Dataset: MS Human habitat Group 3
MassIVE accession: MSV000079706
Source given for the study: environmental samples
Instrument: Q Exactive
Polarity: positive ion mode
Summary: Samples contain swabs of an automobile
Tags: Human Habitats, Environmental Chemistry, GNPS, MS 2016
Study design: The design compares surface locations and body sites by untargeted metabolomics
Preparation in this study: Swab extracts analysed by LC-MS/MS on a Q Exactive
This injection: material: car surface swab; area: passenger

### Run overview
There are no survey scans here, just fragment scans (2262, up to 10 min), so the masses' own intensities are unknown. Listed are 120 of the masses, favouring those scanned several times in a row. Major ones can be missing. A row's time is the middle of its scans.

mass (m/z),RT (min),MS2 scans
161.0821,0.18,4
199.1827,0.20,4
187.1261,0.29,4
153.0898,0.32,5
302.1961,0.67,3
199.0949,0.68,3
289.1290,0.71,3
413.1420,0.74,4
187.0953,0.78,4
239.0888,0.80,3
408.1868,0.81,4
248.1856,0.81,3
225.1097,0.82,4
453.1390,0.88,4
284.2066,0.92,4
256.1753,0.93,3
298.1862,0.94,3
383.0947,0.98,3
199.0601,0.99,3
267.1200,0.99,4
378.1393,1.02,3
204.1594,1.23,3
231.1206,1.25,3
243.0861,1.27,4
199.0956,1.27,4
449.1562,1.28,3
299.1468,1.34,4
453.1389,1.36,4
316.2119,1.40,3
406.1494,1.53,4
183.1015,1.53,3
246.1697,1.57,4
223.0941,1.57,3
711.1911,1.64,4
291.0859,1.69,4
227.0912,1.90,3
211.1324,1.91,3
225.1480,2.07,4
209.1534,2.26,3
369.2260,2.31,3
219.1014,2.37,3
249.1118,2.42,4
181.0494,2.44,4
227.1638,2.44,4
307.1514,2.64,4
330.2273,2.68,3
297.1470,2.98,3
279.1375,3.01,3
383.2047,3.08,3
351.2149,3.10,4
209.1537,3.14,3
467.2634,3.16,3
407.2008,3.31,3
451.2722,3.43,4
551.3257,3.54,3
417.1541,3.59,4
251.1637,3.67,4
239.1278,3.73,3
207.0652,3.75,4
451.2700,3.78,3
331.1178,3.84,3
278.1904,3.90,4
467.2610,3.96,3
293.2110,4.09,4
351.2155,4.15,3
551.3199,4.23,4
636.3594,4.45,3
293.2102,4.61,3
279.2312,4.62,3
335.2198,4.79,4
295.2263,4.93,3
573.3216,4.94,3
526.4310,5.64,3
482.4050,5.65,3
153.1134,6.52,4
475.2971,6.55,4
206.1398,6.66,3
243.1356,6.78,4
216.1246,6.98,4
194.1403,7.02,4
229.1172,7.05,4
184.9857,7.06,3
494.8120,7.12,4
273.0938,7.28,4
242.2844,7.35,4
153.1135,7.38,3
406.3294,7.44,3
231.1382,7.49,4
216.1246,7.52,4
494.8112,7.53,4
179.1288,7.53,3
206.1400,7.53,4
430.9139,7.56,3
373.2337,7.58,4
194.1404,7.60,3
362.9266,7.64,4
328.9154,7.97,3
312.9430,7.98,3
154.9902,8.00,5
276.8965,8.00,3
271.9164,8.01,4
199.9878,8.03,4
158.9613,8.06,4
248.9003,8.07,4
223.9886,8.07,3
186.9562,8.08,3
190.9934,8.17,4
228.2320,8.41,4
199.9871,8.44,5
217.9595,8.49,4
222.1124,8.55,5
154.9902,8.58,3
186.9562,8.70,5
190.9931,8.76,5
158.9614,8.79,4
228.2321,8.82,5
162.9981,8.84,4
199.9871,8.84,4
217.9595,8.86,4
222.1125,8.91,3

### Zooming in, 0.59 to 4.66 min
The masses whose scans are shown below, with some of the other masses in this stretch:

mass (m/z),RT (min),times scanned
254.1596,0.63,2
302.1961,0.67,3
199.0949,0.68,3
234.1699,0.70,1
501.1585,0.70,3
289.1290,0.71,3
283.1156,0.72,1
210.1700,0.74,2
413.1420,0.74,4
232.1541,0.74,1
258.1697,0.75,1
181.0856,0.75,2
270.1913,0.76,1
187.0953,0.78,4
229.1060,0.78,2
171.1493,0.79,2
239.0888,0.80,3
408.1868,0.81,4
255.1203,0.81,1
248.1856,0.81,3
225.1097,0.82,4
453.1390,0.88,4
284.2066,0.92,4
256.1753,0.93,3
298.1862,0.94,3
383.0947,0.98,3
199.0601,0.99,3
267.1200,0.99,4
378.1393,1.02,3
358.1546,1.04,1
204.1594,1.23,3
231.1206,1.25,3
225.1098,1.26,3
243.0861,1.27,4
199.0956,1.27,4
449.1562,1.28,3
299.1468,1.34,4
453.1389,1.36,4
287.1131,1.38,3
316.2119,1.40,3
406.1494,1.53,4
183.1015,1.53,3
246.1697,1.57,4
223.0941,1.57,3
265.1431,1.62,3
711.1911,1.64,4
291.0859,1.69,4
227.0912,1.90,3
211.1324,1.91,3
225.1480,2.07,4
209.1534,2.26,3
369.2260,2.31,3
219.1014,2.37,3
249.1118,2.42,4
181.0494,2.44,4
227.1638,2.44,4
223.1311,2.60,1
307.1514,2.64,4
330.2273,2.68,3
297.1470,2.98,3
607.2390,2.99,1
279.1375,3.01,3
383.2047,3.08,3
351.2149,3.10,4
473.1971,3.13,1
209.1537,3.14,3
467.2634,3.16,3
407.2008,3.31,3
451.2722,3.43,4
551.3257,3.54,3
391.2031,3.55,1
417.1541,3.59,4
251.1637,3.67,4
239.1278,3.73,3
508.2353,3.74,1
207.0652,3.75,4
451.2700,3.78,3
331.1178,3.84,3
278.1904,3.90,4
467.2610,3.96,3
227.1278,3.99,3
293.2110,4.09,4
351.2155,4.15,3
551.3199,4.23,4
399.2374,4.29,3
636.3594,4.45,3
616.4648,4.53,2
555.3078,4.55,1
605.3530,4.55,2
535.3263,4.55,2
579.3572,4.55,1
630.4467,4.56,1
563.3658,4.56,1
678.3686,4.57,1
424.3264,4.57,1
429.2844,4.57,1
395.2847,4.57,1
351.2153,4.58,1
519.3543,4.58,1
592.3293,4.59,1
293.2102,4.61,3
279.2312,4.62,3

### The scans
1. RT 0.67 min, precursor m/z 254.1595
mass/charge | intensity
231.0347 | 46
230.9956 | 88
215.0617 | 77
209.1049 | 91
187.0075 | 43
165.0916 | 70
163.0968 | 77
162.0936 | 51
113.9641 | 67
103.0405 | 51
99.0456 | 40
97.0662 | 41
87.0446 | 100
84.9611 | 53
Ion formula C10H24NO6+; adduct and structure open. A better scan would help confirm this. Some main peaks are unassigned, so the spectrum may be mixed.

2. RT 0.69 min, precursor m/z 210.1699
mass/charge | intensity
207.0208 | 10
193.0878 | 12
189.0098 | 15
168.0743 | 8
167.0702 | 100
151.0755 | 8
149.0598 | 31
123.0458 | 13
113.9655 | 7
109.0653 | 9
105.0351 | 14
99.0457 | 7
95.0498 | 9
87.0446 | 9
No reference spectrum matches. No confident formula.

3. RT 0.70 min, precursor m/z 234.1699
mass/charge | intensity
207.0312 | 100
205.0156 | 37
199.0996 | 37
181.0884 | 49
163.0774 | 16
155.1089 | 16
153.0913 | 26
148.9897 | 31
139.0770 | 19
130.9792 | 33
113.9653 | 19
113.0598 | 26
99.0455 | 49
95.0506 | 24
Ion C11H24NO4+, likely [M+NH4]+ of C11H20O4; structure open. Some main peaks are unassigned, so the spectrum may be mixed.

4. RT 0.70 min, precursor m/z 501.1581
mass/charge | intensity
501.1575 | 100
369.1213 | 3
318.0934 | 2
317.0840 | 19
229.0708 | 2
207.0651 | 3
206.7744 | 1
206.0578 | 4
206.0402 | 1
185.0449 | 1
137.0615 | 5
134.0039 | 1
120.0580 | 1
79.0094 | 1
Tentatively COc1cc(OC)c(OC2OC(COC3OCC(O)(CO)C3O)C(O)C(O)C2O)c(OC)c1 or a related isomer (C20H30O13, [M+Na]+). Confidence 0.51. Likely class: Organooxygen compounds.
Annotated peaks: m/z 206.0578 C11H10O4+•; m/z 207.0651 C11H11O4+; m/z 229.0708 C10H13O6+; m/z 317.0840 C11H18NaO9+ (C9H12O4 lost); m/z 501.1575 precursor

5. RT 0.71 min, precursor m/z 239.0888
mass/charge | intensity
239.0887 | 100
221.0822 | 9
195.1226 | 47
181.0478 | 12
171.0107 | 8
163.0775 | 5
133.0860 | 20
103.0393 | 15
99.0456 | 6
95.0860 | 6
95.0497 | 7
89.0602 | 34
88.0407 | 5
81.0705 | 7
Ion formula probably C10H16NaO5+. This ion alone may not settle the call. Confidence 0.89.
Annotated peaks: m/z 81.0705 C6H9+ (C4H7NaO5 lost); m/z 89.0602 C4H9O2+ (C6H7NaO3 lost); m/z 95.0497 C6H7O+ (C4H9NaO4 lost); m/z 95.0860 C7H11+ (C3H5NaO5 lost); m/z 103.0393 C4H7O3+ (C6H9NaO2 lost); m/z 133.0860 C6H13O3+ (C4H3NaO2 lost); m/z 181.0478 C7H10NaO4+ (C3H6O lost); m/z 239.0887 precursor

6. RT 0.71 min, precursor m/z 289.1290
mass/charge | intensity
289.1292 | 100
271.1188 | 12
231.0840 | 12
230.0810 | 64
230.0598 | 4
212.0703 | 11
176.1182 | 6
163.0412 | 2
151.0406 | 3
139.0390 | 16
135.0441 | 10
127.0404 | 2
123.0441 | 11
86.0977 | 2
Ion C14H17N4O3+, likely [M+H]+ of C14H16N4O3; structure open. Confidence 0.76.
Annotated peaks: m/z 123.0441 C7H7O2+ (C7H10N4O lost); m/z 135.0441 C8H7O2+ (C6H10N4O lost); m/z 139.0390 C7H7O3+ (C7H10N4 lost); m/z 176.1182 C10H14N3+ (C4H3NO3 lost); m/z 212.0703 C13H10NO2+ (CH7N3O lost); m/z 230.0810 C13H12NO3+ (CH5N3 lost); m/z 271.1188 C14H15N4O2+ (H2O lost); m/z 289.1292 precursor

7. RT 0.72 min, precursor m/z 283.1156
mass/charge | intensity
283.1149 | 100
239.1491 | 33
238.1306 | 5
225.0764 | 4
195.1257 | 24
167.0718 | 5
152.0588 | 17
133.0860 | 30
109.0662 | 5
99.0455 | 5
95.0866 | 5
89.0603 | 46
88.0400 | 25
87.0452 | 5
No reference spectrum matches. No confident formula. Small ions: 133.0860 C6H13O3+, 89.0603 C4H9O2+, 88.0400 C3H6NO2+. Often a marker: 133.0860 (polyethylene glycol unit), 89.0603 (polyethylene glycol unit); isomers are possible.

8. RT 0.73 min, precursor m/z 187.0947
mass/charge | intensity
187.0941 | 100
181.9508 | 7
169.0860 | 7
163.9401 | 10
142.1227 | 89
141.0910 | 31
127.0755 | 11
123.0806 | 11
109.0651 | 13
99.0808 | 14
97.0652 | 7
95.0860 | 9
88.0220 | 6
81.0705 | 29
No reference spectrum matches. No confident formula. Small ions: 141.0910 C8H13O2+, 127.0755 C7H11O2+.

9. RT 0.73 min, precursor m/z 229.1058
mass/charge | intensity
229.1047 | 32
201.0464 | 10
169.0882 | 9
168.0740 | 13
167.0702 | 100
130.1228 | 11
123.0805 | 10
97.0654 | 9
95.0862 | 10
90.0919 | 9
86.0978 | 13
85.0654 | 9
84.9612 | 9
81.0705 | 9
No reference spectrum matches. No confident formula. Small ions: 97.0654 C6H9O+, 95.0862 C7H11+, 90.0919 C4H12NO+, 85.0654 C5H9O+, 81.0705 C6H9+.

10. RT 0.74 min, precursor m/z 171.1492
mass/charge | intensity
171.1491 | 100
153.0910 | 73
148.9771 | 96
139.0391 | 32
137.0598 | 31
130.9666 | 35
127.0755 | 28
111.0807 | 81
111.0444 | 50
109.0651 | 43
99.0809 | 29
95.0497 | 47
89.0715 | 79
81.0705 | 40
Ion formula C9H19N2O+; adduct and structure open. A better scan would help confirm this. Some main peaks are unassigned, so the spectrum may be mixed.

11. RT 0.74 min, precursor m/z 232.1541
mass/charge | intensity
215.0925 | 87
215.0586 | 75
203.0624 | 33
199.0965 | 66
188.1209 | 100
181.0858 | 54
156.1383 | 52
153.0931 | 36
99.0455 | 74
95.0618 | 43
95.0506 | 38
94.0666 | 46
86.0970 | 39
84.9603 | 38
Ion formula probably C11H22NO4+. Some main peaks are unassigned, so the spectrum may be mixed.

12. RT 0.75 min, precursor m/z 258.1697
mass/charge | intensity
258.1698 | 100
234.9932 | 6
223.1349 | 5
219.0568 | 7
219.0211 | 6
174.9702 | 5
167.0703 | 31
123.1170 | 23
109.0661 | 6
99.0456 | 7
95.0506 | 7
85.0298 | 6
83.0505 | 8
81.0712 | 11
Ion formula probably C13H24NO4+.

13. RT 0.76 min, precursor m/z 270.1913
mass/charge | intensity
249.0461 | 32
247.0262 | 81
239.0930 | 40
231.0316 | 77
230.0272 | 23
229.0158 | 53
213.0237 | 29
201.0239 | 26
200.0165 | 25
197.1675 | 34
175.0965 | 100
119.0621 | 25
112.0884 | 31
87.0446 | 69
Ion formula probably C11H28NO6+. A better scan would help confirm this. Some main peaks are unassigned, so the spectrum may be mixed.

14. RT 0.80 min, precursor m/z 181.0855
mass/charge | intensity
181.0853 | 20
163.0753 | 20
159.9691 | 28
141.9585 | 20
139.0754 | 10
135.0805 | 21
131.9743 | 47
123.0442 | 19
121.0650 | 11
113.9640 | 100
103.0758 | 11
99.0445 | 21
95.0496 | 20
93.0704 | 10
Ion formula probably C10H13O3+. Some main peaks are unassigned, so the spectrum may be mixed.

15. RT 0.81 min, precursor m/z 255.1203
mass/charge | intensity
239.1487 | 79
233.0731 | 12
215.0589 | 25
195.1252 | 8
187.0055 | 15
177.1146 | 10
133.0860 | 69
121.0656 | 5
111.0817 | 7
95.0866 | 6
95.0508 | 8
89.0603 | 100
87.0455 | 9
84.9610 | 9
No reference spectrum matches. No confident formula. Small ions: 133.0860 C6H13O3+, 89.0603 C4H9O2+. Often a marker: 133.0860 (polyethylene glycol unit), 89.0603 (polyethylene glycol unit); isomers are possible.

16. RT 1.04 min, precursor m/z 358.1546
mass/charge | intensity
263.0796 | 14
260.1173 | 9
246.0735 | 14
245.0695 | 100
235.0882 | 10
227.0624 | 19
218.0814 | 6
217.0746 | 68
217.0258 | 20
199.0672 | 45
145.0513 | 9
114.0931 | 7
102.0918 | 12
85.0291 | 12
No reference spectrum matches. No confident formula. Small ions: 145.0513 C7H5N4+, 102.0918 C5H12NO+, 85.0291 C4H5O2+.

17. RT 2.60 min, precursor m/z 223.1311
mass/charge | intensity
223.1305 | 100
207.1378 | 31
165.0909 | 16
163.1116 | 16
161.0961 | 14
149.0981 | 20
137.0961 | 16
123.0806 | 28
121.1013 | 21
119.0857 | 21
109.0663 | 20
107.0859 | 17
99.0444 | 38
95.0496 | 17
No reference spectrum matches. No confident formula. Small ions: 163.1116 C11H15O+, 137.0961 C9H13O+, 119.0857 C9H11+, 99.0444 C5H7O2+.

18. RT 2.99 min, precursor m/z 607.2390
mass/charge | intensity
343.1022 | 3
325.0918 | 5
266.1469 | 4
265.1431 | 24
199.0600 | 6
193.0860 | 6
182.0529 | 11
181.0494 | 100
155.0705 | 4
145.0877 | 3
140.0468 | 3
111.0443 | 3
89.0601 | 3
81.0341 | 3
Ion C30H39O13+, likely [M+H]+ of C30H38O13; structure open. Confidence 0.90.
Annotated peaks: m/z 181.0494 C9H9O4+; m/z 193.0860 C11H13O3+; m/z 199.0600 C9H11O5+; m/z 265.1431 C15H21O4+; m/z 325.0918 C15H17O8+

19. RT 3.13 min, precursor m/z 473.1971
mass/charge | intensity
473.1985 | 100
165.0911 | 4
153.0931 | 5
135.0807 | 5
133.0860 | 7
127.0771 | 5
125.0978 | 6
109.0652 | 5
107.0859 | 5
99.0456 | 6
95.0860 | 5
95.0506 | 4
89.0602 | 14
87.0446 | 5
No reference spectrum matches. No confident formula. Small ions: 133.0860 C6H13O3+, 109.0652 C7H9O+, 107.0859 C8H11+, 95.0860 C7H11+, 89.0602 C4H9O2+, 87.0446 C4H7O2+. Often a marker: 133.0860 (polyethylene glycol unit), 89.0602 (polyethylene glycol unit); isomers are possible.

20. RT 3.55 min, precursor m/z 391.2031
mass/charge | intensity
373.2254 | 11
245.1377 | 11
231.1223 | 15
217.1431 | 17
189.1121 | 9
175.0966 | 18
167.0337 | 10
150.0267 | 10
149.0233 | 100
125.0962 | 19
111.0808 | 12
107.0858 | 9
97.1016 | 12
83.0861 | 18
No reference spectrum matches. No confident formula. Small ions: 111.0808 C7H11O+, 107.0858 C8H11+, 97.1016 C7H13+, 83.0861 C6H11+.

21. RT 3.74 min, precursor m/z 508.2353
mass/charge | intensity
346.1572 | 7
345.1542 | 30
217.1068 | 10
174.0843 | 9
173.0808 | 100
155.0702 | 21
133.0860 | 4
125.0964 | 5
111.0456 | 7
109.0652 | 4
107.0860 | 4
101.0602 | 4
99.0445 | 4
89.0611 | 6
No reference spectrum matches. No confident formula. Small ions: 155.0702 C8H11O3+.

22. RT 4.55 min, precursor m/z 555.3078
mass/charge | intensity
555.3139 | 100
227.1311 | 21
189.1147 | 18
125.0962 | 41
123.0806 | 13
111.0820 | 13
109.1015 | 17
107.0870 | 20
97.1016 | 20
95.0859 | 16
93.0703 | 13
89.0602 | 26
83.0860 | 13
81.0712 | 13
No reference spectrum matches. No confident formula. Small ions: 109.1015 C8H13+, 97.1016 C7H13+, 95.0859 C7H11+, 93.0703 C7H9+, 89.0602 C4H9O2+, 83.0860 C6H11+. Often a marker: 89.0602 (polyethylene glycol unit); isomers are possible.

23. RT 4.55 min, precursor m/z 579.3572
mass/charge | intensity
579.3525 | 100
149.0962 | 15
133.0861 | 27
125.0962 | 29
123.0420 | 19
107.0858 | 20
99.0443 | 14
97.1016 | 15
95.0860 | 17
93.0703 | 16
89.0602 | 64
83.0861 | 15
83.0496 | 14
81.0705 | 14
Ion formula probably C28H52NO11+.

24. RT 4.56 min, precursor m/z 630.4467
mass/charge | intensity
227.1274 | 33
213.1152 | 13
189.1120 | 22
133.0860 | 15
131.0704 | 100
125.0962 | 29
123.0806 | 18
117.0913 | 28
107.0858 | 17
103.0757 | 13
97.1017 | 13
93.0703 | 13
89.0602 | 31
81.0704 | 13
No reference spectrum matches. Formula candidates: C32H66NNaO7P+, score 0.32. Small ions: 133.0860 C6H13O3+, 131.0704 C6H11O3+, 117.0913 C6H13O2+, 107.0858 C8H11+, 103.0757 C5H11O2+, 97.1017 C7H13+, 93.0703 C7H9+, 89.0602 C4H9O2+, 81.0704 C6H9+. Often a marker: 133.0860 (polyethylene glycol unit), 89.0602 (polyethylene glycol unit); isomers are possible.

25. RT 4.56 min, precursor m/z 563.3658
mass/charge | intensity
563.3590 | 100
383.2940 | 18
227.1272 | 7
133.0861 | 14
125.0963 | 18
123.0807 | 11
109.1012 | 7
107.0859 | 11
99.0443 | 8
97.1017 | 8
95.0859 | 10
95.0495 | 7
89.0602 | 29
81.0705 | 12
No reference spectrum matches. No confident formula. Small ions: 133.0861 C6H13O3+, 109.1012 C8H13+, 107.0859 C8H11+, 99.0443 C5H7O2+, 97.1017 C7H13+, 95.0859 C7H11+, 95.0495 C6H7O+, 89.0602 C4H9O2+, 81.0705 C6H9+. Often a marker: 133.0861 (polyethylene glycol unit), 89.0602 (polyethylene glycol unit); isomers are possible.

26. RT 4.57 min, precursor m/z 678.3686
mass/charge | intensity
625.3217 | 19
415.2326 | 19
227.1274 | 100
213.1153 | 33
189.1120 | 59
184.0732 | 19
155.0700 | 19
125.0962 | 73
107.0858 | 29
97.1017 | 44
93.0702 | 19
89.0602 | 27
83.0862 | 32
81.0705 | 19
Ion formula probably C32H56NO14+. This ion alone may not settle the call. Confidence 0.66.
Annotated peaks: m/z 81.0705 C6H9+; m/z 83.0862 C6H11+; m/z 89.0602 C4H9O2+; m/z 93.0702 C7H9+; m/z 97.1017 C7H13+; m/z 107.0858 C8H11+; m/z 155.0700 C8H11O3+; m/z 189.1120 C9H17O4+; m/z 213.1153 C14H15NO+•; m/z 227.1274 C12H19O4+; m/z 415.2326 C21H35O8+; m/z 625.3217 C32H49O12+ (2 H2O + NH3 lost)

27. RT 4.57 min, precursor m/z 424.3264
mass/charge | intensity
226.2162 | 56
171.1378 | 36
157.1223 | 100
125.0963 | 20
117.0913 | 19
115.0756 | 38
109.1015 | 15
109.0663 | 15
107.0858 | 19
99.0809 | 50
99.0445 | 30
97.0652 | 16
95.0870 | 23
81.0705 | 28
Ion formula probably C21H46NO7+. Confidence 0.71.
Annotated peaks: m/z 81.0705 C6H9+; m/z 97.0652 C6H9O+; m/z 99.0445 C5H7O2+; m/z 99.0809 C6H11O+; m/z 107.0858 C8H11+; m/z 109.1015 C8H13+; m/z 115.0756 C6H11O2+; m/z 117.0913 C6H13O2+; m/z 157.1223 C9H17O2+; m/z 171.1378 C10H19O2+; m/z 226.2162 C14H28NO+

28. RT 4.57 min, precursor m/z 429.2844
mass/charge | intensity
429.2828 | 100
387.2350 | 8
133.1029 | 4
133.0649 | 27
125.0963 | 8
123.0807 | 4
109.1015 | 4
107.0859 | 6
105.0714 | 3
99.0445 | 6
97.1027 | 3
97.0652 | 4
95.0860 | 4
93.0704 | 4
Ion formula probably C23H41O7+. Possibly formed in the source. Confidence 0.70.
Annotated peaks: m/z 93.0704 C7H9+; m/z 95.0860 C7H11+; m/z 97.0652 C6H9O+; m/z 99.0445 C5H7O2+; m/z 107.0859 C8H11+; m/z 109.1015 C8H13+; m/z 133.0649 C9H9O+; m/z 429.2828 precursor

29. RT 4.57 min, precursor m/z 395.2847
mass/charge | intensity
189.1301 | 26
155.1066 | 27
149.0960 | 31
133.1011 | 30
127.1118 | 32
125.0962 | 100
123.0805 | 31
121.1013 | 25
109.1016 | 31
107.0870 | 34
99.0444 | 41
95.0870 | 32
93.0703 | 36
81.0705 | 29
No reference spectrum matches. No confident formula. Small ions: 155.1066 C9H15O2+, 133.1011 C10H13+, 127.1118 C8H15O+, 109.1016 C8H13+, 99.0444 C5H7O2+, 93.0703 C7H9+, 81.0705 C6H9+.

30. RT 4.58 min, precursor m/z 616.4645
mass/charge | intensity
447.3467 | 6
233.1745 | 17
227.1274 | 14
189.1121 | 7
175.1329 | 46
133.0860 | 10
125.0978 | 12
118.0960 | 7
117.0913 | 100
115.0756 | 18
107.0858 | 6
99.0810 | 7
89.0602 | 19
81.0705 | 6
Likely PPG (10), CC(O)COC(C)COC(C)COC(C)COC(C)COC(C)COC(C)COC(C)COC(C)COC(C)CO or a close isomer (C30H62O11, [M+NH4]+). Confidence 0.85. Likely class: Organooxygen compounds.
Chance of each structure for C30H62O11 [M+NH4]+: PPG (10), CC(O)COC(C)COC(C)COC(C)COC(C)COC(C)COC(C)COC(C)COC(C)COC(C)CO 0.45; CC(O)COC(C)COC(C)COC(C)COC(C)COCC(C)OCC(C)OCC(C)OCC(C)OCC(C)O 0.05; none of these 0.50
Annotated peaks: m/z 81.0705 C6H9+; m/z 89.0602 C4H9O2+; m/z 99.0810 C6H11O+; m/z 107.0858 C8H11+; m/z 115.0756 C6H11O2+; m/z 117.0913 C6H13O2+; m/z 133.0860 C6H13O3+; m/z 175.1329 C9H19O3+; m/z 189.1121 C9H17O4+; m/z 227.1274 C12H19O4+; m/z 233.1745 C12H25O4+

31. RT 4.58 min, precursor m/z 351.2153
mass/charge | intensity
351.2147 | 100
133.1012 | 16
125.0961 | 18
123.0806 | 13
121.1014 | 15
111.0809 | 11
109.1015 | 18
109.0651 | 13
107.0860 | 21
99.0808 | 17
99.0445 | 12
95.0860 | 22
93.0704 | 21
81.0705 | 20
Ion formula probably C18H32NaO5+. Confidence 0.58.
Annotated peaks: m/z 81.0705 C6H9+; m/z 93.0704 C7H9+; m/z 95.0860 C7H11+; m/z 99.0445 C5H7O2+; m/z 99.0808 C6H11O+; m/z 107.0860 C8H11+; m/z 109.0651 C7H9O+; m/z 109.1015 C8H13+; m/z 111.0809 C7H11O+; m/z 133.1012 C10H13+; m/z 351.2147 precursor

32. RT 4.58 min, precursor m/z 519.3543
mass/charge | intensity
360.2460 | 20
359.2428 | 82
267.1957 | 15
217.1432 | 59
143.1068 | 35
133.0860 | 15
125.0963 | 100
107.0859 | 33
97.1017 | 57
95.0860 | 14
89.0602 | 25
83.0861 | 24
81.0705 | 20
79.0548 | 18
Ion formula probably C27H51O9+.
Annotated peaks: m/z 79.0548 C6H7+; m/z 81.0705 C6H9+; m/z 83.0861 C6H11+; m/z 89.0602 C4H9O2+; m/z 95.0860 C7H11+; m/z 97.1017 C7H13+; m/z 107.0859 C8H11+; m/z 133.0860 C6H13O3+; m/z 143.1068 C8H15O2+; m/z 217.1432 C11H21O4+; m/z 267.1957 C16H27O3+; m/z 359.2428 C19H35O6+ (C8H16O3 lost)

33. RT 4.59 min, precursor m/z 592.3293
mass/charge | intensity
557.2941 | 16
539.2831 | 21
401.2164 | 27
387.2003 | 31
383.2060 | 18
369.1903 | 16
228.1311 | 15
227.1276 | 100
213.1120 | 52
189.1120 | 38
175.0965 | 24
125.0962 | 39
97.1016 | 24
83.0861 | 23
Ion formula probably C28H50NO12+.
Annotated peaks: m/z 83.0861 C6H11+; m/z 97.1016 C7H13+; m/z 175.0965 C8H15O4+; m/z 189.1120 C9H17O4+; m/z 213.1120 C11H17O4+; m/z 227.1276 C12H19O4+; m/z 369.1903 C19H29O7+; m/z 383.2060 C20H31O7+; m/z 401.2164 C20H33O8+ (C8H17NO4 lost)

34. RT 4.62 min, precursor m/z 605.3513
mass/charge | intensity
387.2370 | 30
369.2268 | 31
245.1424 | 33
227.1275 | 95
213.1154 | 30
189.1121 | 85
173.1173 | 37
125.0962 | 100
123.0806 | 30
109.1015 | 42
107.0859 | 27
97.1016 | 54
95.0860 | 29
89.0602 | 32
Ion formula probably C30H53O12+. Confidence 0.51.
Annotated peaks: m/z 89.0602 C4H9O2+; m/z 95.0860 C7H11+; m/z 97.1016 C7H13+; m/z 107.0859 C8H11+; m/z 109.1015 C8H13+; m/z 173.1173 C9H17O3+; m/z 189.1121 C9H17O4+; m/z 227.1275 C12H19O4+; m/z 369.2268 C20H33O6+; m/z 387.2370 C20H35O7+

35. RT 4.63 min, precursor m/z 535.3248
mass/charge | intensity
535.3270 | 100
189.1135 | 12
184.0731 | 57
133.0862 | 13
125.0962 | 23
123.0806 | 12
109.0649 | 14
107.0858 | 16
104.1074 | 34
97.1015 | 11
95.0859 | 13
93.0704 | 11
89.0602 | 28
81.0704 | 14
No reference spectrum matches. No confident formula. Small ions: 133.0862 C6H13O3+, 109.0649 C7H9O+, 107.0858 C8H11+, 104.1074 C5H14NO+, 97.1015 C7H13+, 95.0859 C7H11+, 93.0704 C7H9+, 89.0602 C4H9O2+, 81.0704 C6H9+. Often a marker: 133.0862 (polyethylene glycol unit), 104.1074 (choline), 89.0602 (polyethylene glycol unit); isomers are possible.

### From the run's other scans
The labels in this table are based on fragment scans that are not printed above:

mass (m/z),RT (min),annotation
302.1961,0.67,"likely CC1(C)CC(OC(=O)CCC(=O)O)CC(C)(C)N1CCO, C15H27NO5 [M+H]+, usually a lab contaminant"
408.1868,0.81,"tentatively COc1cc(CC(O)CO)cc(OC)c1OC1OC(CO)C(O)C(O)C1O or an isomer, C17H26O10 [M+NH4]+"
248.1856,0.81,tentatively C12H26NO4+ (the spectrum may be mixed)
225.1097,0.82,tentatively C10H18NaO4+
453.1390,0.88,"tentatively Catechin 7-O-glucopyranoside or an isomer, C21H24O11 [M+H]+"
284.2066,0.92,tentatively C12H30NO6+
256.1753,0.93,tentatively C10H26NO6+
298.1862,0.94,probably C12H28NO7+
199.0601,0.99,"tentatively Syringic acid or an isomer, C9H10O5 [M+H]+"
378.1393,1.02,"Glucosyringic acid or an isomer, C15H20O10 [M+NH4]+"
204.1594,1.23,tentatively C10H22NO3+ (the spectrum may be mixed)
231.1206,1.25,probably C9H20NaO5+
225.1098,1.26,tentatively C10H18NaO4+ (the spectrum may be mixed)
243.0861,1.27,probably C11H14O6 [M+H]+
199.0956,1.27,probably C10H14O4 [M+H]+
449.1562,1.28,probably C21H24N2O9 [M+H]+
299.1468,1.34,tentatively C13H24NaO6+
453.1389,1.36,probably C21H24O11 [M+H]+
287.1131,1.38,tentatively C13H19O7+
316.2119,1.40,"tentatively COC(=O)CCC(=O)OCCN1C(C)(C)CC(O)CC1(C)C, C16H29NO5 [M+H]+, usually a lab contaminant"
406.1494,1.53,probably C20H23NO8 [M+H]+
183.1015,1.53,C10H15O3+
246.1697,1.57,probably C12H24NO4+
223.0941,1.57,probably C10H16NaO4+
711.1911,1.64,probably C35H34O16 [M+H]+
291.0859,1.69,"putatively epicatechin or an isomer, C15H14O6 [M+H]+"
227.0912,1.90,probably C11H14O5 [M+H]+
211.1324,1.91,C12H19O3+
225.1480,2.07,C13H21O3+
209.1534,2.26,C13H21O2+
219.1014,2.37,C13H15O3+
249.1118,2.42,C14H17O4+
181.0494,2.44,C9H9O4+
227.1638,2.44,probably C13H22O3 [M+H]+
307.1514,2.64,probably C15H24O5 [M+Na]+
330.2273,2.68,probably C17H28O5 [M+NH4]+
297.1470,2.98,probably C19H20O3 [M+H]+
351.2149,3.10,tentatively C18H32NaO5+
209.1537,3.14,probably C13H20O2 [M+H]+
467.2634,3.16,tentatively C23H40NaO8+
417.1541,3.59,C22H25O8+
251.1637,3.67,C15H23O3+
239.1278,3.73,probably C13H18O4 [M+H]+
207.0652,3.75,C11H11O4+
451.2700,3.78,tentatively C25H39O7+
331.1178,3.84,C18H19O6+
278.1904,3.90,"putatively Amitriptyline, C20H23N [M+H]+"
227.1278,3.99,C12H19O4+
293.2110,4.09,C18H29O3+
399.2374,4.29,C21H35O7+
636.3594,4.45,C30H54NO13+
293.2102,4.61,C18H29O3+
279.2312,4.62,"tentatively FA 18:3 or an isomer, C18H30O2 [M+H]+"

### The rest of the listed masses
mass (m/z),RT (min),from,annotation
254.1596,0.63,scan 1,probably C10H24NO6+ (the spectrum may be mixed)
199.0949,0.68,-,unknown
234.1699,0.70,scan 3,probably C11H20O4 [M+NH4]+ (the spectrum may be mixed)
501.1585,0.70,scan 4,"tentatively COc1cc(OC)c(OC2OC(COC3OCC(O)(CO)C3O)C(O)C(O)C2O)c(OC)c1 or an isomer, C20H30O13 [M+Na]+"
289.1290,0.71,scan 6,probably C14H16N4O3 [M+H]+
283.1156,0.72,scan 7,unknown
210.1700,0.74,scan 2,unknown
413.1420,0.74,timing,probably [M+Na]+ of the molecule that gives 408.1868 (tentatively COc1cc(CC(O)CO)cc(OC)c1OC1OC(CO)C(O)C(O)C1O or an isomer)
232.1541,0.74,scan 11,tentatively C11H22NO4+ (the spectrum may be mixed)
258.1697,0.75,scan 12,tentatively C13H24NO4+
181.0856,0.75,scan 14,tentatively C10H13O3+ (the spectrum may be mixed)
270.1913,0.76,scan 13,tentatively C11H28NO6+ (the spectrum may be mixed)
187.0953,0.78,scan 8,unknown
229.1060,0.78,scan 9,unknown
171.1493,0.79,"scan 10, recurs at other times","probably C9H19N2O+ (the spectrum may be mixed) (perhaps background, or a peak's tail)"
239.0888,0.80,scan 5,tentatively C10H16NaO5+
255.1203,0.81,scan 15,unknown
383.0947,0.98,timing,probably [M+Na]+ of the molecule that gives 378.1393 (Glucosyringic acid or an isomer)
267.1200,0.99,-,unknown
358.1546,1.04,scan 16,unknown
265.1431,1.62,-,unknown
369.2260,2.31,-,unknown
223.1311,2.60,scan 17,unknown
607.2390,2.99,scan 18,probably C30H38O13 [M+H]+
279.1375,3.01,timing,probably [M+H-H2O]+ of the molecule that gives 297.1470 (C19H20O3)
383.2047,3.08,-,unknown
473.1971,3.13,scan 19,unknown
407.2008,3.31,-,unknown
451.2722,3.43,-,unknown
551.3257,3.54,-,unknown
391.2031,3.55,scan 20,unknown
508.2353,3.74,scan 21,unknown
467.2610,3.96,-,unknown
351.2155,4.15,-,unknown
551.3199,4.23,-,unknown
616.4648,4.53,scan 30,"likely PPG (10) or an isomer, C30H62O11 [M+NH4]+, usually a lab contaminant"
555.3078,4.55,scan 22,unknown
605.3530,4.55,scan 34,tentatively C30H53O12+
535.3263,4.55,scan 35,unknown
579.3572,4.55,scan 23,perhaps an isotope peak of C28H52NO11+
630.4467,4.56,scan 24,unknown
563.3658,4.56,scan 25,unknown
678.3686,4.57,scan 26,tentatively C32H56NO14+
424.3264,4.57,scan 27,tentatively C21H46NO7+
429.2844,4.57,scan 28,tentatively C23H41O7+
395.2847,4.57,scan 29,unknown
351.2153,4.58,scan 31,tentatively C18H32NaO5+
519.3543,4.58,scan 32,tentatively C27H51O9+
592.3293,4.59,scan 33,tentatively C28H50NO12+

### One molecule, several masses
- At 0.81 min, 2 masses probably come from one molecule, tentatively COc1cc(CC(O)CO)cc(OC)c1OC1OC(CO)C(O)C(O)C1O or an isomer (C17H26O10): 408.1868 [M+NH4]+ and 413.1420 [M+Na]+.
- At 1.02 min, 2 masses probably come from one molecule, Glucosyringic acid or an isomer (C15H20O10): 378.1393 [M+NH4]+ and 383.0947 [M+Na]+.
- At 2.98 min, 2 masses probably come from one molecule, C19H20O3: 297.1470 [M+H]+ and 279.1375 [M+H-H2O]+.